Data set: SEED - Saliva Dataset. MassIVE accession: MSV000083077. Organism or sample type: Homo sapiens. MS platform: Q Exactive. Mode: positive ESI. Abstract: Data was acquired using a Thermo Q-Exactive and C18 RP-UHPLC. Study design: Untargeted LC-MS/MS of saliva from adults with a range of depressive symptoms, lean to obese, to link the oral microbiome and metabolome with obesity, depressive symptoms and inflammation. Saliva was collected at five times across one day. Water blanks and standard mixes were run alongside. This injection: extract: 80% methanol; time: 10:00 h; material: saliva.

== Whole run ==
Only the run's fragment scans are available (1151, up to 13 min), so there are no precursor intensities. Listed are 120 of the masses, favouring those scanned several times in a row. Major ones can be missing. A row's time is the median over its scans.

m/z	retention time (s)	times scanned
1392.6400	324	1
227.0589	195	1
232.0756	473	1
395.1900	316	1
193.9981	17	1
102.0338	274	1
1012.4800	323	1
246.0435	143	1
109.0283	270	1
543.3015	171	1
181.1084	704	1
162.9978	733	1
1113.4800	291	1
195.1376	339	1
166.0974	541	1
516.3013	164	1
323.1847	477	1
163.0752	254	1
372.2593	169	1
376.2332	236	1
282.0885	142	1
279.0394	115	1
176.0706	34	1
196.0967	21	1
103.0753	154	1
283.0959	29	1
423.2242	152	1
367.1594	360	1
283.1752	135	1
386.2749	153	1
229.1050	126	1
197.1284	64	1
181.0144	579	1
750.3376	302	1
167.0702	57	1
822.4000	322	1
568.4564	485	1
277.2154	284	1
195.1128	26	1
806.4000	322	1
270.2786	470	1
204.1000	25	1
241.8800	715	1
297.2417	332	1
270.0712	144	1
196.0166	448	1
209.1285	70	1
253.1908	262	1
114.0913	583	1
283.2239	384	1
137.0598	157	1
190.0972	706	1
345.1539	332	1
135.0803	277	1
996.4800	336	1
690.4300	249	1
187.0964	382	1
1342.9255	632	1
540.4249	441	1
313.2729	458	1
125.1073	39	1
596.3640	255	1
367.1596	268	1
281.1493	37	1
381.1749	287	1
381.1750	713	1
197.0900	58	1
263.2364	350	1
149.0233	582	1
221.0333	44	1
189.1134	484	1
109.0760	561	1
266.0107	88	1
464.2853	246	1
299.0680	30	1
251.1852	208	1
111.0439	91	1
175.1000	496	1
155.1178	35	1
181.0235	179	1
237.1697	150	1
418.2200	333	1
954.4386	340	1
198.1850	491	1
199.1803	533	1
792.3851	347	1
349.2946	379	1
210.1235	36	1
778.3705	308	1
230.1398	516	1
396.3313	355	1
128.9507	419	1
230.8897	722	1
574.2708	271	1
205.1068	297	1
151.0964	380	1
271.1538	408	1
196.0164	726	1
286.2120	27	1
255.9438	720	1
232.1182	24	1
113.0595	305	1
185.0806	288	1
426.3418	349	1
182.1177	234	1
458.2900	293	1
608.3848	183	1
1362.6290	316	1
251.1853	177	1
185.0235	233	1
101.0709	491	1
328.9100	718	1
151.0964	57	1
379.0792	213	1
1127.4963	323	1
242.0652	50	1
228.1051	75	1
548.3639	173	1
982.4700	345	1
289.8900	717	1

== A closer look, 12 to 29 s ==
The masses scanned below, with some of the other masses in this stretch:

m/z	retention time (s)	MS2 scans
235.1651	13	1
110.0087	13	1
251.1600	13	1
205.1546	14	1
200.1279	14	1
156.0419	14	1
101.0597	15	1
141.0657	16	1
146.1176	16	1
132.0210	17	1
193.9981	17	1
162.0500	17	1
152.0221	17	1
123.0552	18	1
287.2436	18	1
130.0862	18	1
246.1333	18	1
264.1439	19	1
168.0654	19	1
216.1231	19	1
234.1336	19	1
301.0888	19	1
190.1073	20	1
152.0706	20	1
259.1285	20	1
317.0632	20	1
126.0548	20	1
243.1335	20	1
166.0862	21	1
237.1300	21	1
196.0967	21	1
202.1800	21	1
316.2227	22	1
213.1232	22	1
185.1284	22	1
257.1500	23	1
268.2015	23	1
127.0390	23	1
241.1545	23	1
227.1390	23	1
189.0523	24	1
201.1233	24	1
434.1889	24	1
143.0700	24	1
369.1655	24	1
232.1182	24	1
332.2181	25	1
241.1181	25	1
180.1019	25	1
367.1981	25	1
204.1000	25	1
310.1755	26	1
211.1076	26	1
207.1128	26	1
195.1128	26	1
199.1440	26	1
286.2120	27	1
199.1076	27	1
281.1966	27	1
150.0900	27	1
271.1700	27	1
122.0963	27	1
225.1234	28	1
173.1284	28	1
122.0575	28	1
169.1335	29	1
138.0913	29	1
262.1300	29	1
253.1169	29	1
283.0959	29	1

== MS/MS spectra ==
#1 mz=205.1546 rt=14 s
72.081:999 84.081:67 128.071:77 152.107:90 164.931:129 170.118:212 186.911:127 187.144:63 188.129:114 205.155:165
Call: Composition C9H21N2O3+; not identified further.
Chance of each structure for C9H20N2O3 [M+H]+: NCCCCNC(=O)CC(O)CCO (in silico): 9%; NCCCCNCC1OC(O)CC1O (in silico): 3%; not listed: 88%
Assigned peaks: 205.155: C9H21N2O3+ precursor; 188.129: C9H18NO3+; 187.144: C9H19N2O2+; 170.118: C9H16NO2+; 152.107: C9H14NO+; 128.071: C6H10NO2+; 84.081: C5H10N+; 72.081: C4H10N+

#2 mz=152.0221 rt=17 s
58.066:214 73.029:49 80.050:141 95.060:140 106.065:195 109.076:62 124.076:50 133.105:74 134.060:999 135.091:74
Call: Tentative composition C4H7KN3O+. Another ion of the same compound would help confirm this.

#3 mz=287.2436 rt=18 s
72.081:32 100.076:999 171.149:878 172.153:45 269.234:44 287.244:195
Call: Likely N1,N12-Diacetylspermine, CC(=O)NCCCNCCCCNCCCNC(C)=O (C14H30N4O2, [M+H]+).
Chance of each structure for C14H30N4O2 [M+H]+: N1,N12-Diacetylspermine, CC(=O)NCCCNCCCCNCCCNC(C)=O: 73%; not listed: 27%
Assigned peaks: 287.244: C14H31N4O2+ precursor; 269.234: C14H29N4O+; 171.149: C9H19N2O+ (*CCCCNCCCNC(C)=O); 100.076: C5H10NO+ (*CCCNC(C)=O)

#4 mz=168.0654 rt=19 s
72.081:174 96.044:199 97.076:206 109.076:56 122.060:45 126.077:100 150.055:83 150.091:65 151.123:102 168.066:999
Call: Composition C8H10NO3+; not identified further. This scan alone may not settle the call.

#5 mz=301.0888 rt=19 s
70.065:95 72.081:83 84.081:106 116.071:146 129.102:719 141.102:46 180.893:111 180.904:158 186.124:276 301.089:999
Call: By mass alone: 116.071 C5H10NO2+, 84.081 C5H10N+, 72.081 C4H10N+, 70.065 C4H8N+. No confident formula. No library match.

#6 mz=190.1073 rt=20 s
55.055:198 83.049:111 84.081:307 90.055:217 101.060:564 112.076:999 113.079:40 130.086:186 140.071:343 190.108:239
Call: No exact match. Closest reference: a known compound, CC(NCCCC(=O)O)C(=O)O ([M+H]+ 176.0917), shifted by +14.0157 (+CH2). 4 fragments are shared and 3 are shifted. Ion C8H16NO4+, neutral C8H15NO4. Probably one more CH2 (methylated form or homolog); the site is not known. The link is tentative.
Assigned peaks: 190.108: C8H16NO4+ precursor; 140.071: C7H10NO2+; 130.086: C6H12NO2+; 112.076: C6H10NO+; 101.060: C5H9O2+; 90.055: C3H8NO2+; 84.081: C5H10N+; 83.049: C5H7O+

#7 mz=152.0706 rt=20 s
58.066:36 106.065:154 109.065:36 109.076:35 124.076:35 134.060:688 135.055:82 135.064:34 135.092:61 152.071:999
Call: Composition C8H10NO2+; not identified further. This scan alone may not settle the call.
Assigned peaks: 152.071: C8H10NO2+ precursor; 134.060: C8H8NO+; 124.076: C7H10NO+; 109.065: C7H9O+; 106.065: C7H8N+

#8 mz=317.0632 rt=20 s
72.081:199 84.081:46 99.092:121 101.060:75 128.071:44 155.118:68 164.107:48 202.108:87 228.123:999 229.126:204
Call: By mass alone: 101.060 C5H9O2+, 99.092 C5H11N2+, 72.081 C4H10N+. No confident formula. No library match.

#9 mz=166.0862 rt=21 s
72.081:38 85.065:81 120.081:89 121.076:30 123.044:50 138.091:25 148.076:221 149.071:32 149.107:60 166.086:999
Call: Composition C9H12NO2+; not identified further.
Assigned peaks: 166.086: C9H12NO2+ precursor; 148.076: C9H10NO+; 138.091: C8H12NO+; 123.044: C7H7O2+; 120.081: C8H10N+; 85.065: C5H9O+

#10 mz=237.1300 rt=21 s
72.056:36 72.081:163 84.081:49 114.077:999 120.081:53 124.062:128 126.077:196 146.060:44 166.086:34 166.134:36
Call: No confident formula. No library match.

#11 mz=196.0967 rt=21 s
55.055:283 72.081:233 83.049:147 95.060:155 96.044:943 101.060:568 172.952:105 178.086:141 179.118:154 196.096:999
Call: Composition C10H14NO3+; not identified further.
Assigned peaks: 196.096: C10H14NO3+ precursor; 178.086: C10H12NO2+; 101.060: C5H9O2+; 96.044: C5H6NO+; 83.049: C5H7O+; 72.081: C4H10N+; 55.055: C4H7+

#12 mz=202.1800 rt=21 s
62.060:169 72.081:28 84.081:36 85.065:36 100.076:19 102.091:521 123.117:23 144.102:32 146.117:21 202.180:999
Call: Level 2: 4-Hydroxy-1-(2-hydroxyethyl)-2,2,6,6-tetramethylpiperidine | C11H23NO2 | [M+H]+ | CC1(C)CC(O)CC(C)(C)N1CCO.
Assigned peaks: 202.180: C11H24NO2+ precursor; 146.117: C7H16NO2+; 123.117: C9H15+; 102.091: C5H12NO+; 85.065: C5H9O+; 84.081: C5H10N+ tetrahydropyridinium (piperidine type); 62.060: C2H8NO+

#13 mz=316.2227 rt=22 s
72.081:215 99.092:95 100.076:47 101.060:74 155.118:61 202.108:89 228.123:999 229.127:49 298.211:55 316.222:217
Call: C15H30N3O4+; most likely C15H29N3O4 as [M+H]+. No structure assigned.
Chance of each structure for C15H29N3O4 [M+H]+: NCCCCNCCCNC(=O)CC1CCC(CC(=O)O)O1 (in silico): 11%; NCCCCNCCCNC(=O)C(=O)CCCCCC(=O)O (in silico): 3%; not listed: 86%
Assigned peaks: 316.222: C15H30N3O4+ precursor; 228.123: C11H18NO4+; 202.108: C9H16NO4+; 155.118: C8H15N2O+; 101.060: C5H9O2+; 100.076: C5H10NO+; 99.092: C5H11N2+; 72.081: C4H10N+

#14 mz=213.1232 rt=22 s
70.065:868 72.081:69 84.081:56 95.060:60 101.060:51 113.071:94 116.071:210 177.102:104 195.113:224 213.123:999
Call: Composition C10H17N2O3+; not identified further.
Assigned peaks: 213.123: C10H17N2O3+ precursor; 195.113: C10H15N2O2+; 177.102: C10H13N2O+; 116.071: C5H10NO2+; 113.071: C5H9N2O+; 101.060: C5H9O2+; 95.060: C5H7N2+; 84.081: C5H10N+; 72.081: C4H10N+; 70.065: C4H8N+

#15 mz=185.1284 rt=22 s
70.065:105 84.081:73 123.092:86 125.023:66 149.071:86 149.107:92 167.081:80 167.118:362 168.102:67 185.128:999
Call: Composition C9H17N2O2+; not identified further.
Assigned peaks: 185.128: C9H17N2O2+ precursor; 168.102: C9H14NO2+; 167.118: C9H15N2O+; 149.107: C9H13N2+; 123.092: C7H11N2+; 84.081: C5H10N+; 70.065: C4H8N+

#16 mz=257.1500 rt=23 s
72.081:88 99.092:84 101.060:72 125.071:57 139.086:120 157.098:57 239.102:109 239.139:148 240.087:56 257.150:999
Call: Tentative composition C12H21N2O4+. Another ion of the same compound would help confirm this.
Assigned peaks: 257.150: C12H21N2O4+ precursor; 239.139: C12H19N2O3+; 157.098: C7H13N2O2+; 139.086: C7H11N2O+; 125.071: C6H9N2O+; 101.060: C5H9O2+; 99.092: C5H11N2+; 72.081: C4H10N+

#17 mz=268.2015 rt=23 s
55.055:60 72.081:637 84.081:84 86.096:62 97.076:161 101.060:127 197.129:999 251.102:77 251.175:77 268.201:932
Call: Tentative composition C14H26N3O2+.
Assigned peaks: 268.201: C14H26N3O2+ precursor; 251.175: C14H23N2O2+; 197.129: C10H17N2O2+; 101.060: C5H9O2+; 97.076: C5H9N2+; 86.096: C5H12N+; 84.081: C5H10N+; 72.081: C4H10N+; 55.055: C4H7+

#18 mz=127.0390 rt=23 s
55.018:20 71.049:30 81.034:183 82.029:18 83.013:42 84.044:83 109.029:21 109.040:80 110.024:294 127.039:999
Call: Composition C6H7O3+; not identified further.

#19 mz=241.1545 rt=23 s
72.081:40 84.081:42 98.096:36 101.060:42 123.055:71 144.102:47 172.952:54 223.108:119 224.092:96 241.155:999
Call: Composition C12H21N2O3+; not identified further. This scan alone may not settle the call.
Assigned peaks: 241.155: C12H21N2O3+ precursor; 144.102: C7H14NO2+; 123.055: C6H7N2O+; 101.060: C5H9O2+; 98.096: C6H12N+; 84.081: C5H10N+; 72.081: C4H10N+

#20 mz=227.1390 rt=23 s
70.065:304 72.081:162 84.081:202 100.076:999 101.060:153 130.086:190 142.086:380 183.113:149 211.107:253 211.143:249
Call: C11H19N2O3+; most likely C11H18N2O3 as [M+H]+. No structure assigned.
Assigned peaks: 211.107: C10H15N2O3+; 183.113: C9H15N2O2+; 142.086: C7H12NO2+; 130.086: C6H12NO2+; 101.060: C5H9O2+; 100.076: C5H10NO+; 84.081: C5H10N+; 72.081: C4H10N+; 70.065: C4H8N+

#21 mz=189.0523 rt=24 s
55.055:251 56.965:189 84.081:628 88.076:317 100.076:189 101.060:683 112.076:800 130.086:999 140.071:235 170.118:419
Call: By mass alone: 112.076 C6H10NO+, 101.060 C5H9O2+, 100.076 C5H10NO+, 84.081 C5H10N+, 55.055 C4H7+. Often a marker: 84.081 (lysine or pipecolate immonium); isomers are possible. No confident formula. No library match.

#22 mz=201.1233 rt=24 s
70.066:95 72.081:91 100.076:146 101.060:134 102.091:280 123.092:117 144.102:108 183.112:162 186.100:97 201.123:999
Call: [M+NH4]+ of C9H13NO3; best candidate, uncertain: Ginkgotoxin, COCc1c(CO)cnc(C)c1O.
Chance of each structure for C9H13NO3 [M+NH4]+: Ginkgotoxin, COCc1c(CO)cnc(C)c1O: 63%; COc1c(C)ncc(CO)c1CO: 4%; not listed: 33%
Assigned peaks: 201.123: C9H17N2O3+ precursor; 183.112: C9H15N2O2+; 144.102: C7H14NO2+; 123.092: C7H11N2+; 102.091: C5H12NO+; 101.060: C5H9O2+; 100.076: C5H10NO+; 72.081: C4H10N+; 70.066: C4H8N+

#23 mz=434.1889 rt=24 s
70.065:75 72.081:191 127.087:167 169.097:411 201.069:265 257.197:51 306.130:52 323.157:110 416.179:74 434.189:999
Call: C17H32N5O4S2+; most likely C17H31N5O4S2 as [M+H]+. No structure assigned.
Assigned peaks: 434.189: C17H32N5O4S2+ precursor; 416.179: C17H30N5O3S2+; 323.157: C12H27N4O2S2+; 306.130: C12H24N3O2S2+; 257.197: C12H25N4O2+; 169.097: C8H13N2O2+; 127.087: C6H11N2O+; 72.081: C4H10N+; 70.065: C4H8N+

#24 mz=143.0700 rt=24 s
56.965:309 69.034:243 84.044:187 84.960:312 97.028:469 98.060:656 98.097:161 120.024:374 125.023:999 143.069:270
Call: Neutral losses: C2H6O to 97.028. By mass alone: 98.060 C5H8NO+, 97.028 C5H5O2+, 84.044 C4H6NO+, 69.034 C4H5O+. Often a marker: 84.044 (glutamate or glutamine fragment); isomers are possible. No confident formula. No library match.

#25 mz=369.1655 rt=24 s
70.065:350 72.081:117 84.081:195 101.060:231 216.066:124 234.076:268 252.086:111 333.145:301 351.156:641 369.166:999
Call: Tentative composition C17H25N2O7+.
Assigned peaks: 369.166: C17H25N2O7+ precursor; 351.156: C17H23N2O6+; 333.145: C17H21N2O5+; 252.086: C12H14NO5+; 234.076: C12H12NO4+; 101.060: C5H9O2+; 84.081: C5H10N+; 72.081: C4H10N+; 70.065: C4H8N+

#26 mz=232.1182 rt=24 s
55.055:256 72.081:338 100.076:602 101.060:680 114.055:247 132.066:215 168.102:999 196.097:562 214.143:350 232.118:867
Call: C10H18NO5+; most likely C10H17NO5 as [M+H]+. No structure assigned.
Assigned peaks: 232.118: C10H18NO5+ precursor; 196.097: C10H14NO3+; 168.102: C9H14NO2+; 132.066: C5H10NO3+; 114.055: C5H8NO2+; 101.060: C5H9O2+; 100.076: C5H10NO+; 72.081: C4H10N+; 55.055: C4H7+

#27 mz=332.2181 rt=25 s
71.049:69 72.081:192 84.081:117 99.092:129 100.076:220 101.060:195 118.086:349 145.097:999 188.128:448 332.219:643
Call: Tentative composition C15H30N3O5+.
Assigned peaks: 332.219: C15H30N3O5+ precursor; 188.128: C9H18NO3+; 145.097: C6H13N2O2+; 118.086: C5H12NO2+; 101.060: C5H9O2+; 100.076: C5H10NO+; 99.092: C5H11N2+; 84.081: C5H10N+; 72.081: C4H10N+; 71.049: C4H7O+

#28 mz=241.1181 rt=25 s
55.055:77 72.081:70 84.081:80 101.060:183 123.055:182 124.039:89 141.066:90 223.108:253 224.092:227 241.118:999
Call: Composition C11H17N2O4+; not identified further.
Assigned peaks: 241.118: C11H17N2O4+ precursor; 224.092: C11H14NO4+; 223.108: C11H15N2O3+; 141.066: C6H9N2O2+; 124.039: C6H6NO2+; 123.055: C6H7N2O+; 101.060: C5H9O2+; 84.081: C5H10N+; 72.081: C4H10N+; 55.055: C4H7+

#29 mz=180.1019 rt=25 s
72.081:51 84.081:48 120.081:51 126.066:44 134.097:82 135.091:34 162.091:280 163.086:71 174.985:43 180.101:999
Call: C10H14NO2+; most likely C10H13NO2 as [M+H]+. No structure assigned.
Assigned peaks: 180.101: C10H14NO2+ precursor; 162.091: C10H12NO+; 134.097: C9H12N+; 120.081: C8H10N+; 84.081: C5H10N+; 72.081: C4H10N+

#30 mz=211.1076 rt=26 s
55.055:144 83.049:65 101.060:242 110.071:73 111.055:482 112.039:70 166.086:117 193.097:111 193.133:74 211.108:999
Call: Composition C10H15N2O3+; not identified further.
Assigned peaks: 211.108: C10H15N2O3+ precursor; 193.097: C10H13N2O2+; 166.086: C9H12NO2+; 112.039: C5H6NO2+; 111.055: C5H7N2O+; 101.060: C5H9O2+; 83.049: C5H7O+; 55.055: C4H7+

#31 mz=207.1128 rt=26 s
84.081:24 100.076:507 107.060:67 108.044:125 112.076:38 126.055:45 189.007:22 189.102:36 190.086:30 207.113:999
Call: Composition C11H15N2O2+; not identified further.
Assigned peaks: 207.113: C11H15N2O2+ precursor; 190.086: C11H12NO2+; 189.102: C11H13N2O+; 126.055: C6H8NO2+; 112.076: C6H10NO+; 108.044: C6H6NO+; 107.060: C6H7N2+; 100.076: C5H10NO+; 84.081: C5H10N+

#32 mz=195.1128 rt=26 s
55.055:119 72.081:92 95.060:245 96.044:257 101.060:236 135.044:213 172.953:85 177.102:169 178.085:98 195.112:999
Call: Composition C10H15N2O2+; not identified further.
Assigned peaks: 195.112: C10H15N2O2+ precursor; 178.085: C10H12NO2+; 177.102: C10H13N2O+; 135.044: C8H7O2+; 101.060: C5H9O2+; 96.044: C5H6NO+; 95.060: C5H7N2+; 72.081: C4H10N+; 55.055: C4H7+

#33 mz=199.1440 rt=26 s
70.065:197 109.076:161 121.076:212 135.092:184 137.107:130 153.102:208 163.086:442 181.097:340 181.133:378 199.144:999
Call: Composition C10H19N2O2+; not identified further.
Assigned peaks: 199.144: C10H19N2O2+ precursor; 181.133: C10H17N2O+; 153.102: C8H13N2O+; 137.107: C8H13N2+; 135.092: C8H11N2+; 121.076: C7H9N2+; 109.076: C6H9N2+; 70.065: C4H8N+

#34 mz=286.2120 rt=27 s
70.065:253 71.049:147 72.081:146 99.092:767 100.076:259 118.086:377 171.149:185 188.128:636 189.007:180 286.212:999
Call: Tentative composition C14H28N3O3+.
Assigned peaks: 286.212: C14H28N3O3+ precursor; 188.128: C9H18NO3+; 171.149: C9H19N2O+; 118.086: C5H12NO2+; 100.076: C5H10NO+; 99.092: C5H11N2+; 72.081: C4H10N+; 71.049: C4H7O+; 70.065: C4H8N+

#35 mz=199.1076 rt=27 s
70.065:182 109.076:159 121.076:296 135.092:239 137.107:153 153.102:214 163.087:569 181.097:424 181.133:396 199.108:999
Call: C9H15N2O3+; most likely C9H14N2O3 as [M+H]+. No structure assigned. Class: Diazines.
Chance of each structure for C9H14N2O3 [M+H]+: 2-Methyl-3-(2',3',4'-trihydroxybutyl)pyrazine, Cc1nccnc1CC(O)C(O)CO: 25%; 4-(6-methylpyrazin-2-yl)butane-1,2,3-triol, Cc1cncc(CC(O)C(O)CO)n1: 22%; not listed: 53%
Assigned peaks: 199.108: C9H15N2O3+ precursor; 181.097: C9H13N2O2+; 163.087: C9H11N2O+; 153.102: C8H13N2O+; 137.107: C8H13N2+; 135.092: C8H11N2+; 121.076: C7H9N2+; 109.076: C6H9N2+; 70.065: C4H8N+

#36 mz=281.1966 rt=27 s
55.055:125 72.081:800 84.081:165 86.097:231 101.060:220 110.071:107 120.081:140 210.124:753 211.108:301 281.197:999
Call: Tentative composition C14H25N4O2+. Another ion of the same compound would help confirm this.
Assigned peaks: 281.197: C14H25N4O2+ precursor; 210.124: C10H16N3O2+; 120.081: C8H10N+; 110.071: C5H8N3+; 101.060: C5H9O2+; 86.097: C5H12N+; 84.081: C5H10N+; 72.081: C4H10N+; 55.055: C4H7+

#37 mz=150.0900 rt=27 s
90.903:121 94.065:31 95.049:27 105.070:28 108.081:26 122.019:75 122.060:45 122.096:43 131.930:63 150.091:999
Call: Neutral losses: C2H4 to 122.060, C2H2O to 108.081. By mass alone: 122.096 C8H12N+, 122.060 C7H8NO+, 108.081 C7H10N+, 105.070 C8H9+, 95.049 C6H7O+, 94.065 C6H8N+. No confident formula. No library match.

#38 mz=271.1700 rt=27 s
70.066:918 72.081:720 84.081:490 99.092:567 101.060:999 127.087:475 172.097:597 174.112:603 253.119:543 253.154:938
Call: By mass alone: 101.060 C5H9O2+, 99.092 C5H11N2+, 84.081 C5H10N+, 72.081 C4H10N+, 70.066 C4H8N+. Often a marker: 84.081 (lysine or pipecolate immonium), 70.066 (proline immonium); isomers are possible. No confident formula. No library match.

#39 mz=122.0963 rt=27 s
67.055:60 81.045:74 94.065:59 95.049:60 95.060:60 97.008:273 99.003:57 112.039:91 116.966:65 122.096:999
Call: Composition C8H12N+; not identified further.

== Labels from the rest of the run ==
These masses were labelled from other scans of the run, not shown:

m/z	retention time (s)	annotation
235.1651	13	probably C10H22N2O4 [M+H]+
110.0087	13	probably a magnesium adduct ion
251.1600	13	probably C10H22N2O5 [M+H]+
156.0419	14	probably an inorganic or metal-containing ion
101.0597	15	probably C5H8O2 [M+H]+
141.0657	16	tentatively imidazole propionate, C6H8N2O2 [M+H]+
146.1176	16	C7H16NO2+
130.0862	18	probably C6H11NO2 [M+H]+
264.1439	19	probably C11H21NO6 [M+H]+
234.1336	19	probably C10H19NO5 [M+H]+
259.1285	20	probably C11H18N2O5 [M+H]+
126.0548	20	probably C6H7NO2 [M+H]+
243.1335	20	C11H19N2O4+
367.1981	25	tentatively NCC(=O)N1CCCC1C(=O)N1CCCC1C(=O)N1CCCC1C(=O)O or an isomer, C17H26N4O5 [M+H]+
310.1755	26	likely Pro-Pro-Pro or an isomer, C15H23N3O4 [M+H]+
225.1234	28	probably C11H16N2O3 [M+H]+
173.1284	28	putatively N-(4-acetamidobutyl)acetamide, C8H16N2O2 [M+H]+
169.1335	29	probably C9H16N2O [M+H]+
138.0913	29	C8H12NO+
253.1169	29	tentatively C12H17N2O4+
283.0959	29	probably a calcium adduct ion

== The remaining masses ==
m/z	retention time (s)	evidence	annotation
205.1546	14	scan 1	C9H21N2O3+
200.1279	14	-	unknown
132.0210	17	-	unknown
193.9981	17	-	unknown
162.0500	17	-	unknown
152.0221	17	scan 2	tentatively C4H7KN3O+
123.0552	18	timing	probably [M+H-H2O]+ of the molecule that gives 141.0657 (tentatively imidazole propionate)
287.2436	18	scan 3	likely N1,N12-Diacetylspermine, C14H30N4O2 [M+H]+
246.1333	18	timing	probably [M+H-H2O]+ of the molecule that gives 264.1439 (C11H21NO6)
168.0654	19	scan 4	probably C8H10NO3+
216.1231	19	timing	probably [M+H-H2O]+ of the molecule that gives 234.1336 (C10H19NO5)
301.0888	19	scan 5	unknown
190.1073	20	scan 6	probably C8H15NO4 [M+H]+
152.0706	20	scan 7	probably C8H10NO2+
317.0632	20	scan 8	unknown
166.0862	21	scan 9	C9H12NO2+
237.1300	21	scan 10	unknown
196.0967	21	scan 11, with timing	probably [M+H-2H2O]+ of the molecule that gives 232.1182 (C10H17NO5)
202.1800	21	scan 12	putatively 4-Hydroxy-1-(2-hydroxyethyl)-2,2,6,6-tetramethylpiperidine, C11H23NO2 [M+H]+, usually a lab contaminant
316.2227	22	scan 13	probably C15H29N3O4 [M+H]+
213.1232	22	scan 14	C10H17N2O3+
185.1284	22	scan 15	C9H17N2O2+
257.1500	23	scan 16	tentatively C12H21N2O4+
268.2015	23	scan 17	tentatively C14H26N3O2+
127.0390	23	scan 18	probably C6H7O3+
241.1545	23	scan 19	probably C12H21N2O3+
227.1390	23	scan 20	probably C11H18N2O3 [M+H]+
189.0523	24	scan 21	unknown
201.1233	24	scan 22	tentatively Ginkgotoxin, C9H13NO3 [M+NH4]+
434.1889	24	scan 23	probably C17H31N5O4S2 [M+H]+
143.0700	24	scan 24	unknown
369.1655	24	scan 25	tentatively C17H25N2O7+
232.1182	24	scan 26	probably C10H17NO5 [M+H]+
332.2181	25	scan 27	tentatively C15H30N3O5+
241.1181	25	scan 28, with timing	probably [M+H-H2O]+ of the molecule that gives 259.1285 (C11H18N2O5)
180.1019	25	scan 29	probably C10H13NO2 [M+H]+
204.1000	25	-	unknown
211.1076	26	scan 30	C10H15N2O3+
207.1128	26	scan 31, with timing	probably [M+H-H2O]+ of the molecule that gives 225.1234 (C11H16N2O3)
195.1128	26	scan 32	C10H15N2O2+
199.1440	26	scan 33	C10H19N2O2+
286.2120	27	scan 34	tentatively C14H28N3O3+
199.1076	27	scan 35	probably C9H14N2O3 [M+H]+
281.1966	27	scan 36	tentatively C14H25N4O2+
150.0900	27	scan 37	unknown
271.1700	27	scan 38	unknown
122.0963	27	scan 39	probably C8H12N+
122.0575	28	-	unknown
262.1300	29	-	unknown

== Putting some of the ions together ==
- At 16 s, 2 masses probably come from one molecule, tentatively imidazole propionate (C6H8N2O2): 141.0657 [M+H]+ and 123.0552 [M+H-H2O]+.
- At 19 s, 2 masses probably come from one molecule, C11H21NO6: 264.1439 [M+H]+ and 246.1333 [M+H-H2O]+.
- At 19 s, 2 masses probably come from one molecule, C10H19NO5: 234.1336 [M+H]+ and 216.1231 [M+H-H2O]+.
- At 20 s, 2 masses probably come from one molecule, C11H18N2O5: 259.1285 [M+H]+ and 241.1181 [M+H-H2O]+.
- At 24 s, 2 masses probably come from one molecule, C10H17NO5: 232.1182 [M+H]+ and 196.0967 [M+H-2H2O]+.
- At 28 s, 2 masses probably come from one molecule, C11H16N2O3: 225.1234 [M+H]+ and 207.1128 [M+H-H2O]+.